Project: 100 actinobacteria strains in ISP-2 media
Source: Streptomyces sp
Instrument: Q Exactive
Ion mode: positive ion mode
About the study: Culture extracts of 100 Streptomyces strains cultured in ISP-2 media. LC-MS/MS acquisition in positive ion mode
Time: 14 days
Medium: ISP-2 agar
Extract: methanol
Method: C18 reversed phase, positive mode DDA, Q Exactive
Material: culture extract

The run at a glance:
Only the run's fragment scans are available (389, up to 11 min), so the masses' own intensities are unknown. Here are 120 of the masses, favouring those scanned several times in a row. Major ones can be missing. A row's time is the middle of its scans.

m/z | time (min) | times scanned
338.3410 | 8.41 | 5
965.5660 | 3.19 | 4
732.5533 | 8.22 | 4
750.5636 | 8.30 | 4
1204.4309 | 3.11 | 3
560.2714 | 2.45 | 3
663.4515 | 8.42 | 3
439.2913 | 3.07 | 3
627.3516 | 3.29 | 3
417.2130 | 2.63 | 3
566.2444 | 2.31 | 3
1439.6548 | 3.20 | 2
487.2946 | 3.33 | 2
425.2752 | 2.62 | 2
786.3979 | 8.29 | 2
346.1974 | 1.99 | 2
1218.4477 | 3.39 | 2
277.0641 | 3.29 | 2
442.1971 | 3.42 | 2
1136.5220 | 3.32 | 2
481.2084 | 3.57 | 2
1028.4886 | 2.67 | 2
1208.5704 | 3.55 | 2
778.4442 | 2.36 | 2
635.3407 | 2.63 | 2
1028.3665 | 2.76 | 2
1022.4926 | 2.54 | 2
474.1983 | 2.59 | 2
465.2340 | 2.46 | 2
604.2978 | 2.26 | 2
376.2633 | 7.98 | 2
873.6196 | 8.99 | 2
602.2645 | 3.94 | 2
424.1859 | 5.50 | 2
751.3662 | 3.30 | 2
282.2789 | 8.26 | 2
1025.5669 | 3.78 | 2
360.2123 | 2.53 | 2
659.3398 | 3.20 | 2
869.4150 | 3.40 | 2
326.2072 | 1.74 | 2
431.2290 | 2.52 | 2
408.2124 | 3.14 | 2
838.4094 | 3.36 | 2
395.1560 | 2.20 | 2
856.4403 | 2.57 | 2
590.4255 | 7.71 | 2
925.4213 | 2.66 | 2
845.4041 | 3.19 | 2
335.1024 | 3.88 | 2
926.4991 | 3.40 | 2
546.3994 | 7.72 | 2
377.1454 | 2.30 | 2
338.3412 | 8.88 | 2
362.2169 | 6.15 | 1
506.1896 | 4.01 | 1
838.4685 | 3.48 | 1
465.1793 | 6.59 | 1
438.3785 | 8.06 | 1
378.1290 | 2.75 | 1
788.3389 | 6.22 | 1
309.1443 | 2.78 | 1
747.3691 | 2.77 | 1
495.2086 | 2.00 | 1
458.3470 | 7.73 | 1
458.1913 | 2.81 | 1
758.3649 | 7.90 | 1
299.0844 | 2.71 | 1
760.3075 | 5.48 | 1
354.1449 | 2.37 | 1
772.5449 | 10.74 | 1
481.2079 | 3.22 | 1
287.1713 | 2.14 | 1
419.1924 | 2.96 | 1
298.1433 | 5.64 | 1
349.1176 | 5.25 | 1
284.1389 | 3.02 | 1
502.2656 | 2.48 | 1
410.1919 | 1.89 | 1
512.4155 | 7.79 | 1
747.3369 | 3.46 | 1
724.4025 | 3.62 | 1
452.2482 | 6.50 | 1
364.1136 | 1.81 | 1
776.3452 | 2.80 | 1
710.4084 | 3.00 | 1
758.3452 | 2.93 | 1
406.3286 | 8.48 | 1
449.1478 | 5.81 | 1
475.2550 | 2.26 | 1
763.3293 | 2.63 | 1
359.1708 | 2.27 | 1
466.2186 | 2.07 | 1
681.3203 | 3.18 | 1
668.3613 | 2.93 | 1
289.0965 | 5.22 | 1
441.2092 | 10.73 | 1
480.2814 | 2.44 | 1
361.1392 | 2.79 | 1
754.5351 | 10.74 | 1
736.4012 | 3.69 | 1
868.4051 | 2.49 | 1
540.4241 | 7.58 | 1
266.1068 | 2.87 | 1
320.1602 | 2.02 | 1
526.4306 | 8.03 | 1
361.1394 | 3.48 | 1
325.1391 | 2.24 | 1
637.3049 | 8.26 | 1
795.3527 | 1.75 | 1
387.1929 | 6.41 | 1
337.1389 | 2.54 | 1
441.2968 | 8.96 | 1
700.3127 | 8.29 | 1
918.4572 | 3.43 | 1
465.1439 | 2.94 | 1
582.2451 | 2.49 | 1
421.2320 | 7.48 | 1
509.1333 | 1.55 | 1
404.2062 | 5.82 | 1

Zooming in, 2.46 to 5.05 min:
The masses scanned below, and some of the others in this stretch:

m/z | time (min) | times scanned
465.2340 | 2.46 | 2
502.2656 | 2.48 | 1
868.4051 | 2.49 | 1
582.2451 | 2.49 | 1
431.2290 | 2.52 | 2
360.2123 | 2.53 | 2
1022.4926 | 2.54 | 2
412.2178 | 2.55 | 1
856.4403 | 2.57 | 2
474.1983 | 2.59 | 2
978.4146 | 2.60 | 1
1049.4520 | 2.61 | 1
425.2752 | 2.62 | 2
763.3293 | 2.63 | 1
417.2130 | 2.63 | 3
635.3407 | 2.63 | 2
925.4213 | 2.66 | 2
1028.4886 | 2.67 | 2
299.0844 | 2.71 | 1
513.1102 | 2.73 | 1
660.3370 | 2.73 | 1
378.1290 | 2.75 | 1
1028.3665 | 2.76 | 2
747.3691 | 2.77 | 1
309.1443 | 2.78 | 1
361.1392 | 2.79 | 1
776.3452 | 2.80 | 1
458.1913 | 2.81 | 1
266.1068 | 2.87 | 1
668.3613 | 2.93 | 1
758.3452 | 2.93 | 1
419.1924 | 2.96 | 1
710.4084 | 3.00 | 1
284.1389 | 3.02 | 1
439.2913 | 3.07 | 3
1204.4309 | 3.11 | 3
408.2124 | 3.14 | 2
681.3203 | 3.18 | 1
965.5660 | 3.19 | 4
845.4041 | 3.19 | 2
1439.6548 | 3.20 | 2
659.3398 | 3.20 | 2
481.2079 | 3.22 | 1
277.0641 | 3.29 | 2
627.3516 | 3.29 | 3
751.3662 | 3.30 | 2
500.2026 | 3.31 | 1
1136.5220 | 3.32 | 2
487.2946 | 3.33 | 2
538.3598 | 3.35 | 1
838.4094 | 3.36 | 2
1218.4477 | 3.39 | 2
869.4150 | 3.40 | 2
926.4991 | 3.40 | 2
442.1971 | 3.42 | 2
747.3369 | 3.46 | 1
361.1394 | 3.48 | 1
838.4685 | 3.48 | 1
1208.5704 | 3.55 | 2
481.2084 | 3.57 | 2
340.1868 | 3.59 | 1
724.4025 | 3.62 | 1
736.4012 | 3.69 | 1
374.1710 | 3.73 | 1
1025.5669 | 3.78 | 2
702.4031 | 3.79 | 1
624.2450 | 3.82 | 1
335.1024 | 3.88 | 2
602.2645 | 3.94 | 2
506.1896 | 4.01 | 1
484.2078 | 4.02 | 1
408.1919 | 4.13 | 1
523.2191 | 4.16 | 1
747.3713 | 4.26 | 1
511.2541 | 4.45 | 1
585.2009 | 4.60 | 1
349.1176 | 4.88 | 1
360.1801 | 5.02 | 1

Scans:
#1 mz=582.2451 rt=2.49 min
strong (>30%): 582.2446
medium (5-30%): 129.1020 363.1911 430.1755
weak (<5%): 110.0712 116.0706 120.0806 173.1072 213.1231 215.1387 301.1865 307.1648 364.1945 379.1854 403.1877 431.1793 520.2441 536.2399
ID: Small ions: 173.1072 C11H13N2+, 120.0806 C8H10N+, 116.0706 C5H10NO2+, 110.0712 C5H8N3+. Formula candidates: C30H36N3O9+ 0.36.

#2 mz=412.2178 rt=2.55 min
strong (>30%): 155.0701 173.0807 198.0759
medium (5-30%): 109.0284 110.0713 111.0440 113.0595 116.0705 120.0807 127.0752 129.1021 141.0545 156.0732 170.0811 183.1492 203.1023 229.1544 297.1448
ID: Ion formula probably C17H34NO10+. Confidence 0.59.
Fragment ions: m/z 109.0284 C6H5O2+; m/z 111.0440 C6H7O2+; m/z 113.0595 C6H9O2+; m/z 116.0705 C5H10NO2+; m/z 120.0807 C8H10N+; m/z 127.0752 C7H11O2+; m/z 141.0545 C7H9O3+; m/z 155.0701 C8H11O3+; m/z 170.0811 C8H12NO3+; m/z 173.0807 C8H13O4+; m/z 198.0759 C9H12NO4+

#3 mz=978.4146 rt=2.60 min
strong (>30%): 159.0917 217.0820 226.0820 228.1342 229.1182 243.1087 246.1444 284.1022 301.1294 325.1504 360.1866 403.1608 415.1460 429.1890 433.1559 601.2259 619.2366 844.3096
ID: Small ions: 159.0917 C10H11N2+. Commonly read as 159.0917 (tryptophan immonium), though other structures fit.

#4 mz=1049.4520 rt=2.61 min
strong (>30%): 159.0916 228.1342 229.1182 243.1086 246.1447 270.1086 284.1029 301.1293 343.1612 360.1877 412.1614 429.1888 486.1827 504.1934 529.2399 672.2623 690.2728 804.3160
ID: Small ions: 159.0916 C10H11N2+. Commonly read as 159.0916 (tryptophan immonium), though other structures fit.

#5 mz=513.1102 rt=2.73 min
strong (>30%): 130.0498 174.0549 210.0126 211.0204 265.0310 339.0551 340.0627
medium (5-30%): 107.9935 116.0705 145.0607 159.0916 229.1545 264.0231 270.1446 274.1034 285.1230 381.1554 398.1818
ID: Small ions: 159.0916 C10H11N2+, 145.0607 C5H9N2O3+, 130.0498 C5H8NO3+, 116.0705 C5H10NO2+. Commonly read as 159.0916 (tryptophan immonium), though other structures fit. Formula candidates: C19H21N4O13+ 0.10.

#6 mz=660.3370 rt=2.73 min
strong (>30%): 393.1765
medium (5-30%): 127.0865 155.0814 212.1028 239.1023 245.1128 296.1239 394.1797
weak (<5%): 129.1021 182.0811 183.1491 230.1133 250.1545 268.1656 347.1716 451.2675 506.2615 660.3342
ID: Ion formula probably C31H46N7O9+. Confidence 0.52.
Fragment ions: m/z 127.0865 C6H11N2O+; m/z 155.0814 C7H11N2O2+; m/z 212.1028 C9H14N3O3+; m/z 239.1023 C11H15N2O4+; m/z 245.1128 C10H17N2O5+; m/z 250.1545 C13H20N3O2+; m/z 393.1765 C18H25N4O6+; m/z 660.3342 C31H46N7O9+ (precursor)

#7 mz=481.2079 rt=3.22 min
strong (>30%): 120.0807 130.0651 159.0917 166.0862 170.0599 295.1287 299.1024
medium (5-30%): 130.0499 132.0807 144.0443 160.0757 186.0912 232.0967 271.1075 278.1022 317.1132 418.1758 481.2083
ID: Likely formula C25H28N4O6 ([M+H]+, ion C25H29N4O6+). Confidence 0.98. Class: Carboxylic acids and derivatives.
Ranked candidates for C25H28N4O6 [M+H]+: NC(Cc1c[nH]c2ccccc12)C(=O)NC(CCC(=O)NC(Cc1ccccc1)C(=O)O)C(=O)O (in silico) 0.16; NC(Cc1c[nH]c2ccccc12)C(=O)NC(CCC(=O)O)C(=O)NC(Cc1ccccc1)C(=O)O 0.03; something else 0.81
Fragment ions: m/z 120.0807 C8H10N+; m/z 130.0499 C5H8NO3+; m/z 130.0651 C9H8N+; m/z 132.0807 C9H10N+; m/z 144.0443 C9H6NO+; m/z 159.0917 C10H11N2+; m/z 160.0757 C10H10NO+; m/z 166.0862 C9H12NO2+; m/z 170.0599 C11H8NO+; m/z 186.0912 C12H12NO+; m/z 232.0967 C13H14NO3+; m/z 271.1075 C15H15N2O3+; m/z 278.1022 C14H16NO5+; m/z 295.1287 C14H19N2O5+; m/z 299.1024 C16H15N2O4+; m/z 317.1132 C16H17N2O5+; m/z 418.1758 C24H24N3O4+ (CH5NO2 lost); m/z 481.2083 C25H29N4O6+ (precursor)

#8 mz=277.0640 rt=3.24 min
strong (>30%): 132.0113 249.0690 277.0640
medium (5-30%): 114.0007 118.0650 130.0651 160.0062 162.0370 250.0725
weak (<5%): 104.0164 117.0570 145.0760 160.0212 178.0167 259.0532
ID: Ion formula C13H13N2O3S+; adduct and structure open. Confidence 0.99.
Fragment ions: m/z 114.0007 C4H4NOS+; m/z 118.0650 C8H8N+; m/z 130.0651 C9H8N+; m/z 132.0113 C4H6NO2S+; m/z 160.0062 C5H6NO3S+; m/z 162.0370 C9H8NS+; m/z 249.0690 C12H13N2O2S+ (CO lost); m/z 277.0640 C13H13N2O3S+ (precursor)

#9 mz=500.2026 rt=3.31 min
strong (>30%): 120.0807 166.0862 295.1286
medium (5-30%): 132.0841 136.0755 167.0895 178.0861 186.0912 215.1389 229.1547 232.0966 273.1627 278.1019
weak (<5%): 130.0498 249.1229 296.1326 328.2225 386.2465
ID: Ion formula probably C25H30N3O8+. Confidence 0.84.
Fragment ions: m/z 120.0807 C8H10N+; m/z 136.0755 C8H10NO+; m/z 166.0862 C9H12NO2+; m/z 178.0861 C10H12NO2+; m/z 186.0912 C12H12NO+; m/z 215.1389 C10H19N2O3+; m/z 229.1547 C11H21N2O3+; m/z 232.0966 C13H14NO3+; m/z 249.1229 C13H17N2O3+; m/z 273.1627 C21H21+; m/z 278.1019 C14H16NO5+; m/z 295.1286 C14H19N2O5+

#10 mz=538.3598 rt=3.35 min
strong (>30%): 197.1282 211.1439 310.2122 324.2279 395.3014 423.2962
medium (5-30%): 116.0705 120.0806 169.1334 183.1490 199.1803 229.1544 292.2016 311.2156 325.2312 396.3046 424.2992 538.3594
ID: Likely formula C27H47N5O6 ([M+H]+, ion C27H48N5O6+). Confidence 1.00. Class: Polypeptides.
Fragment ions: m/z 116.0705 C5H10NO2+; m/z 120.0806 C8H10N+; m/z 169.1334 C9H17N2O+; m/z 183.1490 C10H19N2O+; m/z 197.1282 C10H17N2O2+; m/z 199.1803 C11H23N2O+; m/z 211.1439 C11H19N2O2+; m/z 229.1544 C11H21N2O3+; m/z 292.2016 C16H26N3O2+; m/z 310.2122 C16H28N3O3+; m/z 324.2279 C17H30N3O3+; m/z 395.3014 C21H39N4O3+; m/z 423.2962 C22H39N4O4+; m/z 538.3594 C27H48N5O6+ (precursor)

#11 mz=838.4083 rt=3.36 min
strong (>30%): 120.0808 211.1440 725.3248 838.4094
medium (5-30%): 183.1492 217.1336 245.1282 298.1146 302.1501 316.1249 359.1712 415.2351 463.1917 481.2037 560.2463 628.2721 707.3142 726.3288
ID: Likely formula C40H55N9O11 ([M+H]+, ion C40H56N9O11+). Confidence 0.98. Class: Polypeptides.
Fragment ions: m/z 120.0808 C8H10N+; m/z 183.1492 C10H19N2O+; m/z 211.1440 C11H19N2O2+; m/z 217.1336 C13H17N2O+; m/z 245.1282 C14H17N2O2+; m/z 302.1501 C16H20N3O3+; m/z 725.3248 C34H45N8O10+; m/z 838.4094 C40H56N9O11+ (precursor)

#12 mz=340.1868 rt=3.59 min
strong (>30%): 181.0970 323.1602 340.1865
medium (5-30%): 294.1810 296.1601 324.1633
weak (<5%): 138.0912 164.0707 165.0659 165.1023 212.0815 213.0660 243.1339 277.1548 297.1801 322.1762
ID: Likely formula C16H25N3O5 ([M+H]+, ion C16H26N3O5+). Confidence 0.72.
Fragment ions: m/z 165.1023 C9H13N2O+; m/z 181.0970 C9H13N2O2+; m/z 294.1810 C15H24N3O3+ (CH2O2 lost); m/z 296.1601 C14H22N3O4+ (C2H4O lost); m/z 323.1602 C16H23N2O5+ (NH3 lost); m/z 340.1865 C16H26N3O5+ (precursor)

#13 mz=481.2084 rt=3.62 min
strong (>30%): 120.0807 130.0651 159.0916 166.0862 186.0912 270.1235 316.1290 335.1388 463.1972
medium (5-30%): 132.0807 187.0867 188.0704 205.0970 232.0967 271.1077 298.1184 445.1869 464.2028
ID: Likely formula C25H28N4O6 ([M+H]+, ion C25H29N4O6+). Confidence 0.99. Class: Carboxylic acids and derivatives.
Ranked candidates for C25H28N4O6 [M+H]+: NC(CCC(=O)NC(Cc1ccccc1)C(=O)O)C(=O)NC(Cc1c[nH]c2ccccc12)C(=O)O (in silico) 0.11; something else 0.89
Fragment ions: m/z 120.0807 C8H10N+; m/z 130.0651 C9H8N+; m/z 132.0807 C9H10N+; m/z 159.0916 C10H11N2+; m/z 166.0862 C9H12NO2+; m/z 186.0912 C12H12NO+; m/z 187.0867 C11H11N2O+; m/z 188.0704 C11H10NO2+; m/z 205.0970 C11H13N2O2+; m/z 232.0967 C13H14NO3+; m/z 270.1235 C15H16N3O2+; m/z 271.1077 C15H15N2O3+; m/z 298.1184 C16H16N3O3+; m/z 316.1290 C16H18N3O4+; m/z 335.1388 C20H19N2O3+; m/z 445.1869 C25H25N4O4+ (2 H2O lost); m/z 463.1972 C25H27N4O5+ (H2O lost)

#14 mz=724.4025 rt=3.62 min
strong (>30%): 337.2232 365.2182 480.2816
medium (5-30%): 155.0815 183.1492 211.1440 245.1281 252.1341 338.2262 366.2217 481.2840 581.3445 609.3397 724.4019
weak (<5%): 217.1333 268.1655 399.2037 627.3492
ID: Likely formula C37H53N7O8 ([M+H]+, ion C37H54N7O8+). Confidence 0.98. Class: Polypeptides.
Ranked candidates for C37H53N7O8 [M+H]+: CCC(C)C(NC(=O)C1CCCN1C(=O)CNC(=O)C1CCCN1C(=O)C(Cc1ccccc1)NC(=O)C1CCCN1)C(=O)N1CCCC1C(=O)O (in silico) 0.15; CC(C)CC(NC(=O)C1CCCN1C(=O)CNC(=O)C1CCCN1C(=O)C(Cc1ccccc1)NC(=O)C1CCCN1)C(=O)N1CCCC1C(=O)O (in silico) 0.03; something else 0.82
Fragment ions: m/z 155.0815 C7H11N2O2+; m/z 183.1492 C10H19N2O+; m/z 211.1440 C11H19N2O2+; m/z 245.1281 C14H17N2O2+; m/z 252.1341 C12H18N3O3+; m/z 268.1655 C13H22N3O3+; m/z 399.2037 C21H27N4O4+; m/z 480.2816 C23H38N5O6+; m/z 627.3492 C32H47N6O7+ (C5H7NO lost); m/z 724.4019 C37H54N7O8+ (precursor)

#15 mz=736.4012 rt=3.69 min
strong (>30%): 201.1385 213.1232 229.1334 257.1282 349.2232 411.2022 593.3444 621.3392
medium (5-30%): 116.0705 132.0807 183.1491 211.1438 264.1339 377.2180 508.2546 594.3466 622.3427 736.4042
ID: Likely formula C38H53N7O8 ([M+H]+, ion C38H54N7O8+). Confidence 0.94.
Fragment ions: m/z 116.0705 C5H10NO2+; m/z 132.0807 C9H10N+; m/z 183.1491 C10H19N2O+; m/z 201.1385 C13H17N2+; m/z 211.1438 C11H19N2O2+; m/z 213.1232 C10H17N2O3+; m/z 229.1334 C14H17N2O+; m/z 257.1282 C15H17N2O2+; m/z 264.1339 C13H18N3O3+; m/z 508.2546 C27H34N5O5+; m/z 736.4042 C38H54N7O8+ (precursor)

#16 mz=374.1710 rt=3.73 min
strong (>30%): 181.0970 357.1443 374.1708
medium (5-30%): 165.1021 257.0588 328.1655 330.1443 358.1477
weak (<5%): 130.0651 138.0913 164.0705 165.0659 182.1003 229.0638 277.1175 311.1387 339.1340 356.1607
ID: Ion formula C19H24N3O5+; adduct and structure open. Confidence 0.98.
Fragment ions: m/z 165.1021 C9H13N2O+; m/z 181.0970 C9H13N2O2+; m/z 229.0638 C17H9O+; m/z 328.1655 C18H22N3O3+ (CH2O2 lost); m/z 330.1443 C17H20N3O4+ (C2H4O lost); m/z 357.1443 C19H21N2O5+ (NH3 lost); m/z 374.1708 C19H24N3O5+ (precursor)

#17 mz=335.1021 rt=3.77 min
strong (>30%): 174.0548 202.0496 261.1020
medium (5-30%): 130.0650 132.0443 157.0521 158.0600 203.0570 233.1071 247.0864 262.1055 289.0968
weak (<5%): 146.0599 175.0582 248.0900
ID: Likely formula C19H14N2O4 ([M+H]+, ion C19H15N2O4+). Confidence 0.96.
Ranked candidates for C19H14N2O4 [M+H]+: 3-[2-(1H-indol-3-yloxy)-2-oxoethyl]indole-3-carboxylic acid, O=C(CC1(C(=O)O)C=Nc2ccccc21)Oc1c[nH]c2ccccc12 0.10; bis(1H-indol-3-yl) propanedioate, O=C(CC(=O)Oc1c[nH]c2ccccc12)Oc1c[nH]c2ccccc12 0.07; something else 0.83
Fragment ions: m/z 130.0650 C9H8N+; m/z 132.0443 C8H6NO+; m/z 146.0599 C9H8NO+; m/z 157.0521 C10H7NO+•; m/z 158.0600 C10H8NO+; m/z 174.0548 C10H8NO2+; m/z 202.0496 C11H8NO3+; m/z 233.1071 C16H13N2+; m/z 247.0864 C16H11N2O+ (C3H4O3 lost); m/z 261.1020 C17H13N2O+ (C2H2O3 lost); m/z 289.0968 C18H13N2O2+ (CH2O2 lost)

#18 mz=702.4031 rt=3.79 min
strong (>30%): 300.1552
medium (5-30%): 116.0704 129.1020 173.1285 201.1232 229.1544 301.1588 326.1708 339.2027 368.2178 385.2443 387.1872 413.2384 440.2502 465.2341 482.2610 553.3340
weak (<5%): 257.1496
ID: Small ions: 116.0704 C5H10NO2+.

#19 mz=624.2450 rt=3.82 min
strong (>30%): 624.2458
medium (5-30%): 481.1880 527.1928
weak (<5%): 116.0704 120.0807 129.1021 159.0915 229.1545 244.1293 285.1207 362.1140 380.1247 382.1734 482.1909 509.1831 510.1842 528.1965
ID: Likely formula C29H39N5O7S ([M+Na]+, ion C29H39N5NaO7S+). Confidence 0.99.
Fragment ions: m/z 116.0704 C5H10NO2+; m/z 120.0807 C8H10N+; m/z 624.2458 C29H39N5NaO7S+ (precursor)

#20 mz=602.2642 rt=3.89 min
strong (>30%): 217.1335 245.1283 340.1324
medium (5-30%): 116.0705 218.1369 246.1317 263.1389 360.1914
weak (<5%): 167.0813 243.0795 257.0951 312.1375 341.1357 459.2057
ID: Likely formula C29H39N5O7S ([M+H]+, ion C29H40N5O7S+). Confidence 0.99.
Ranked candidates for C29H39N5O7S [M+H]+: CSCCC(NC(=O)C1CCC(=O)N1)C(=O)N1CCCC1C(=O)NC(Cc1ccccc1)C(=O)N1CCCC1C(=O)O (in silico) 0.22; something else 0.78
Fragment ions: m/z 116.0705 C5H10NO2+; m/z 217.1335 C13H17N2O+; m/z 245.1283 C14H17N2O2+; m/z 263.1389 C14H19N2O3+; m/z 340.1324 C15H22N3O4S+; m/z 459.2057 C23H31N4O4S+

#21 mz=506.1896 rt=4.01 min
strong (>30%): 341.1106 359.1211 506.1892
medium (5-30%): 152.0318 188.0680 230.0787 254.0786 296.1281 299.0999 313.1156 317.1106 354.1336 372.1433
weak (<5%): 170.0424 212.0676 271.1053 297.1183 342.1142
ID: Likely formula C25H29N3O7 ([M+Na]+, ion C25H29N3NaO7+). This ion alone may not settle the call. Confidence 0.71.
Fragment ions: m/z 152.0318 C5H7NNaO3+; m/z 170.0424 C5H9NNaO4+; m/z 188.0680 C9H11NNaO2+; m/z 230.0787 C11H13NNaO3+; m/z 271.1053 C13H16N2NaO3+; m/z 296.1281 C18H18NO3+; m/z 299.0999 C14H16N2NaO4+; m/z 313.1156 C15H18N2NaO4+; m/z 317.1106 C14H18N2NaO5+; m/z 341.1106 C16H18N2NaO5+; m/z 354.1336 C20H20NO5+; m/z 359.1211 C16H20N2NaO6+; m/z 506.1892 C25H29N3NaO7+ (precursor)

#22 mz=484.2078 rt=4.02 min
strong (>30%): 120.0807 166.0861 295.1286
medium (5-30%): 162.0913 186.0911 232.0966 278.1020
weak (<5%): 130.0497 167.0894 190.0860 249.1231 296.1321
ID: Elutes with scan 21, and the two masses fit one molecule, C25H29N3O7, as [M+Na]+ there and [M+H]+ here. So this ion is probably C25H30N3O7+.
Fragment ions: m/z 120.0807 C8H10N+; m/z 162.0913 C10H12NO+; m/z 166.0861 C9H12NO2+; m/z 186.0911 C12H12NO+; m/z 232.0966 C13H14NO3+; m/z 249.1231 C13H17N2O3+; m/z 278.1020 C14H16NO5+; m/z 295.1286 C14H19N2O5+

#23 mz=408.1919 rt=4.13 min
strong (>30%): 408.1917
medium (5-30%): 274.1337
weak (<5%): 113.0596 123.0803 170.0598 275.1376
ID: Formula candidates: C23H26N3O4+ 0.72. The first would be C23H25N3O4 as [M+H]+. If C23H26N3O4+: assigned product ions: 274.1337 C18H16N3+, 170.0598 C11H8NO+, 113.0596 C6H9O2+.

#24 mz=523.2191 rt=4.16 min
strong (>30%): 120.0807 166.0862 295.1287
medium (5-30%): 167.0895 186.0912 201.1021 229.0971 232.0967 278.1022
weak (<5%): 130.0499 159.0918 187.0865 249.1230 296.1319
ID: Likely formula C27H30N4O7 ([M+H]+, ion C27H31N4O7+). Confidence 0.72.
Fragment ions: m/z 120.0807 C8H10N+; m/z 166.0862 C9H12NO2+; m/z 186.0912 C12H12NO+; m/z 201.1021 C12H13N2O+; m/z 229.0971 C13H13N2O2+; m/z 232.0967 C13H14NO3+; m/z 278.1022 C14H16NO5+; m/z 295.1287 C14H19N2O5+

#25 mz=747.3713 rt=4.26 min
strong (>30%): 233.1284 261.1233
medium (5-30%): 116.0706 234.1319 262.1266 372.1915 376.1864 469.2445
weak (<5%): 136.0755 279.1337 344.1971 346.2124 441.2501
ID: Likely formula C39H50N6O9 ([M+H]+, ion C39H51N6O9+). Confidence 0.96. Class: Polypeptides.
Fragment ions: m/z 116.0706 C5H10NO2+; m/z 233.1284 C13H17N2O2+; m/z 261.1233 C14H17N2O3+; m/z 372.1915 C20H26N3O4+; m/z 376.1864 C19H26N3O5+

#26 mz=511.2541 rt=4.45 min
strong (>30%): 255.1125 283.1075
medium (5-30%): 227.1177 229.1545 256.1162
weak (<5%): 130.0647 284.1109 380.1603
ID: Likely formula C27H34N4O6 ([M+H]+, ion C27H35N4O6+). Confidence 0.95.
Fragment ions: m/z 227.1177 C14H15N2O+; m/z 229.1545 C11H21N2O3+; m/z 255.1125 C15H15N2O2+; m/z 283.1075 C16H15N2O3+

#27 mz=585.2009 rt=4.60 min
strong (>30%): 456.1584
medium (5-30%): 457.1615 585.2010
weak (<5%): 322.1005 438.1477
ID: Likely formula C28H32N4O8S ([M+H]+, ion C28H33N4O8S+). Confidence 0.73.
Fragment ions: m/z 456.1584 C23H26N3O5S+; m/z 585.2010 C28H33N4O8S+ (precursor)

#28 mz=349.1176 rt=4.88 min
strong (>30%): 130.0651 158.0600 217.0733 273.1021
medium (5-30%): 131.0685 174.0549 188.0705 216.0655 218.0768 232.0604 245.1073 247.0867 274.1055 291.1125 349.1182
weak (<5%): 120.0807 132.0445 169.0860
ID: Ion formula probably C20H17N2O4+. Confidence 0.79.
Fragment ions: m/z 130.0651 C9H8N+; m/z 158.0600 C10H8NO+; m/z 174.0549 C10H8NO2+; m/z 188.0705 C11H10NO2+; m/z 216.0655 C12H10NO3+; m/z 217.0733 C12H11NO3+•; m/z 232.0604 C12H10NO4+; m/z 245.1073 C17H13N2+; m/z 247.0867 C16H11N2O+; m/z 273.1021 C18H13N2O+ (C2H4O3 lost); m/z 291.1125 C18H15N2O2+ (C2H2O2 lost); m/z 349.1182 C20H17N2O4+ (precursor)

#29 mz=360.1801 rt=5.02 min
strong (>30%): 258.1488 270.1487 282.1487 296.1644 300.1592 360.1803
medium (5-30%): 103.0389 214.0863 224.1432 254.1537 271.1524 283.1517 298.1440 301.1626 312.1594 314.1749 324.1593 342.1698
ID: Likely formula C20H25NO5 ([M+H]+, ion C20H26NO5+). Confidence 0.78.
Fragment ions: m/z 103.0389 C4H7O3+; m/z 214.0863 C13H12NO2+; m/z 224.1432 C16H18N+; m/z 254.1537 C17H20NO+; m/z 258.1488 C16H20NO2+; m/z 270.1487 C17H20NO2+ (C3H6O3 lost); m/z 282.1487 C18H20NO2+ (C2H6O3 lost); m/z 296.1644 C19H22NO2+ (CH2O2 + H2O lost); m/z 298.1440 C18H20NO3+ (C2H6O2 lost); m/z 300.1592 C18H22NO3+ (C2H4O2 lost); m/z 312.1594 C19H22NO3+ (CH4O2 lost); m/z 314.1749 C19H24NO3+ (CH2O2 lost); m/z 324.1593 C20H22NO3+ (2 H2O lost); m/z 342.1698 C20H24NO4+ (H2O lost); m/z 360.1803 C20H26NO5+ (precursor)

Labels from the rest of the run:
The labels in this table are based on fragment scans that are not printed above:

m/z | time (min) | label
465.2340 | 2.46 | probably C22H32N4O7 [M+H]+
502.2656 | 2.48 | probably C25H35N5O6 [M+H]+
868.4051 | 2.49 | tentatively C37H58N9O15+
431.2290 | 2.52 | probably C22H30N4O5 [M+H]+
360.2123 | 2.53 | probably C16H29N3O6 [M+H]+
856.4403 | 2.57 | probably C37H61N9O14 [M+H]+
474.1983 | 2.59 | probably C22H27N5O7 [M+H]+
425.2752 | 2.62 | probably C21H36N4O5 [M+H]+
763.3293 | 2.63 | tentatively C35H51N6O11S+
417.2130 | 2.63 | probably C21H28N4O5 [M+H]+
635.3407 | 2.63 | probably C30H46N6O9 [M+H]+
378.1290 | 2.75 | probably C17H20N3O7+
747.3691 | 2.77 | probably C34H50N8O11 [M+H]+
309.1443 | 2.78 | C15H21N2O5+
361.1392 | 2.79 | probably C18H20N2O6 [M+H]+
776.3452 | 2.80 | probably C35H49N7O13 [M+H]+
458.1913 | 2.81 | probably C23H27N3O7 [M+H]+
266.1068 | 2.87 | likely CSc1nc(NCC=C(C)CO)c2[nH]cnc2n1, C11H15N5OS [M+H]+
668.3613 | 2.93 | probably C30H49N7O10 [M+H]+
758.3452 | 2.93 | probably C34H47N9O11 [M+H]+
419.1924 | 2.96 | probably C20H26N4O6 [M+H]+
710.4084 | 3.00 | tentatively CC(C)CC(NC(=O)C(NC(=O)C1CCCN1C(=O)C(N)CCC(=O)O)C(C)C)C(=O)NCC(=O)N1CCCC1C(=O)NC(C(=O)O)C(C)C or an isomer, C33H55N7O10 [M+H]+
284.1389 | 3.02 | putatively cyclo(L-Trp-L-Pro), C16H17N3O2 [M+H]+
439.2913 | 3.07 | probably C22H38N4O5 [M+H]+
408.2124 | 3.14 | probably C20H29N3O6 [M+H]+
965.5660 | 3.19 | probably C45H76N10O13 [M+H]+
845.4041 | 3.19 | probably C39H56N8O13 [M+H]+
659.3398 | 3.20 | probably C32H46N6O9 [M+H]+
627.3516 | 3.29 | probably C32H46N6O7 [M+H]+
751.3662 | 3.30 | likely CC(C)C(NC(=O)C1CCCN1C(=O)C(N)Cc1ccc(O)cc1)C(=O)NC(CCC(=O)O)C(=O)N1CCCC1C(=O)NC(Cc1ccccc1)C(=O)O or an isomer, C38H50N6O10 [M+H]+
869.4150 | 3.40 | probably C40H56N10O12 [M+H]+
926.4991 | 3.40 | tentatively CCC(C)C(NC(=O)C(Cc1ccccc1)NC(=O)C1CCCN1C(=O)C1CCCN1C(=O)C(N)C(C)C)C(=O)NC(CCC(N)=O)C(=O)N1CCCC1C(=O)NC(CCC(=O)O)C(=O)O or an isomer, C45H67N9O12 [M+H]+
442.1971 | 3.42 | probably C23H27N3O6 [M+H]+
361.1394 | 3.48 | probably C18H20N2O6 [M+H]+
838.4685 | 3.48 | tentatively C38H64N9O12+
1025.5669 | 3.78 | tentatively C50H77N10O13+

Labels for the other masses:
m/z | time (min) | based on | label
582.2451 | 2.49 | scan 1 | no label
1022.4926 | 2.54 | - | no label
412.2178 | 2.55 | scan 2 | tentatively C17H34NO10+
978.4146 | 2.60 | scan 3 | no label
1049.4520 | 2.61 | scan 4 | no label
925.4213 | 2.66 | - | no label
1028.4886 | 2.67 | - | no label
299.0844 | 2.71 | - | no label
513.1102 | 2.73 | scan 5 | no label
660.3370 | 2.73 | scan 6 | tentatively C31H46N7O9+
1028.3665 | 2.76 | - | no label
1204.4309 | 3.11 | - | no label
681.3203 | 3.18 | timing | probably [M+Na]+ of the molecule that gives 659.3398 (C32H46N6O9)
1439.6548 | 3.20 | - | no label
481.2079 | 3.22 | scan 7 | probably C25H28N4O6 [M+H]+
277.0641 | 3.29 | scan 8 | C13H13N2O3S+
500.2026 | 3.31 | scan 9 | tentatively C25H30N3O8+
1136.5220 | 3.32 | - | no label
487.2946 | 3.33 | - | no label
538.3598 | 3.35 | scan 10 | probably C27H47N5O6 [M+H]+
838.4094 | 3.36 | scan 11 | probably C40H55N9O11 [M+H]+
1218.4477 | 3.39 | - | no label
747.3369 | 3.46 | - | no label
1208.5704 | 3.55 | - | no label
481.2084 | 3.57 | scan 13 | probably C25H28N4O6 [M+H]+
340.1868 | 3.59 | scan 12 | probably C16H25N3O5 [M+H]+
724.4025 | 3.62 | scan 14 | probably C37H53N7O8 [M+H]+
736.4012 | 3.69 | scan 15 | probably C38H53N7O8 [M+H]+
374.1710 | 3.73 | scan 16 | C19H24N3O5+
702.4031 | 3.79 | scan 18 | no label
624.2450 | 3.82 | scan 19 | probably C29H39N5O7S [M+Na]+
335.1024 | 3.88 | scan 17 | probably C19H14N2O4 [M+H]+
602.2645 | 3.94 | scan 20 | probably C29H39N5O7S [M+H]+
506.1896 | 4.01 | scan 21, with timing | probably [M+Na]+ of the molecule that gives 484.2078 (C25H29N3O7)
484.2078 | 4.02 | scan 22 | probably C25H29N3O7 [M+H]+
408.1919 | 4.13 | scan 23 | no label
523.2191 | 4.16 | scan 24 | probably C27H30N4O7 [M+H]+
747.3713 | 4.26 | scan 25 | probably C39H50N6O9 [M+H]+
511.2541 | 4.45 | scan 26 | probably C27H34N4O6 [M+H]+
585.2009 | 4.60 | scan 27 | probably C28H32N4O8S [M+H]+
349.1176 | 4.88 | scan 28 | tentatively C20H17N2O4+
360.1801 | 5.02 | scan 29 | probably C20H25NO5 [M+H]+

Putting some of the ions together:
- At 3.20 min, 2 masses probably come from one molecule, C32H46N6O9: 659.3398 [M+H]+ and 681.3203 [M+Na]+.
- At 4.02 min, 2 masses probably come from one molecule, C25H29N3O7: 484.2078 [M+H]+ and 506.1896 [M+Na]+.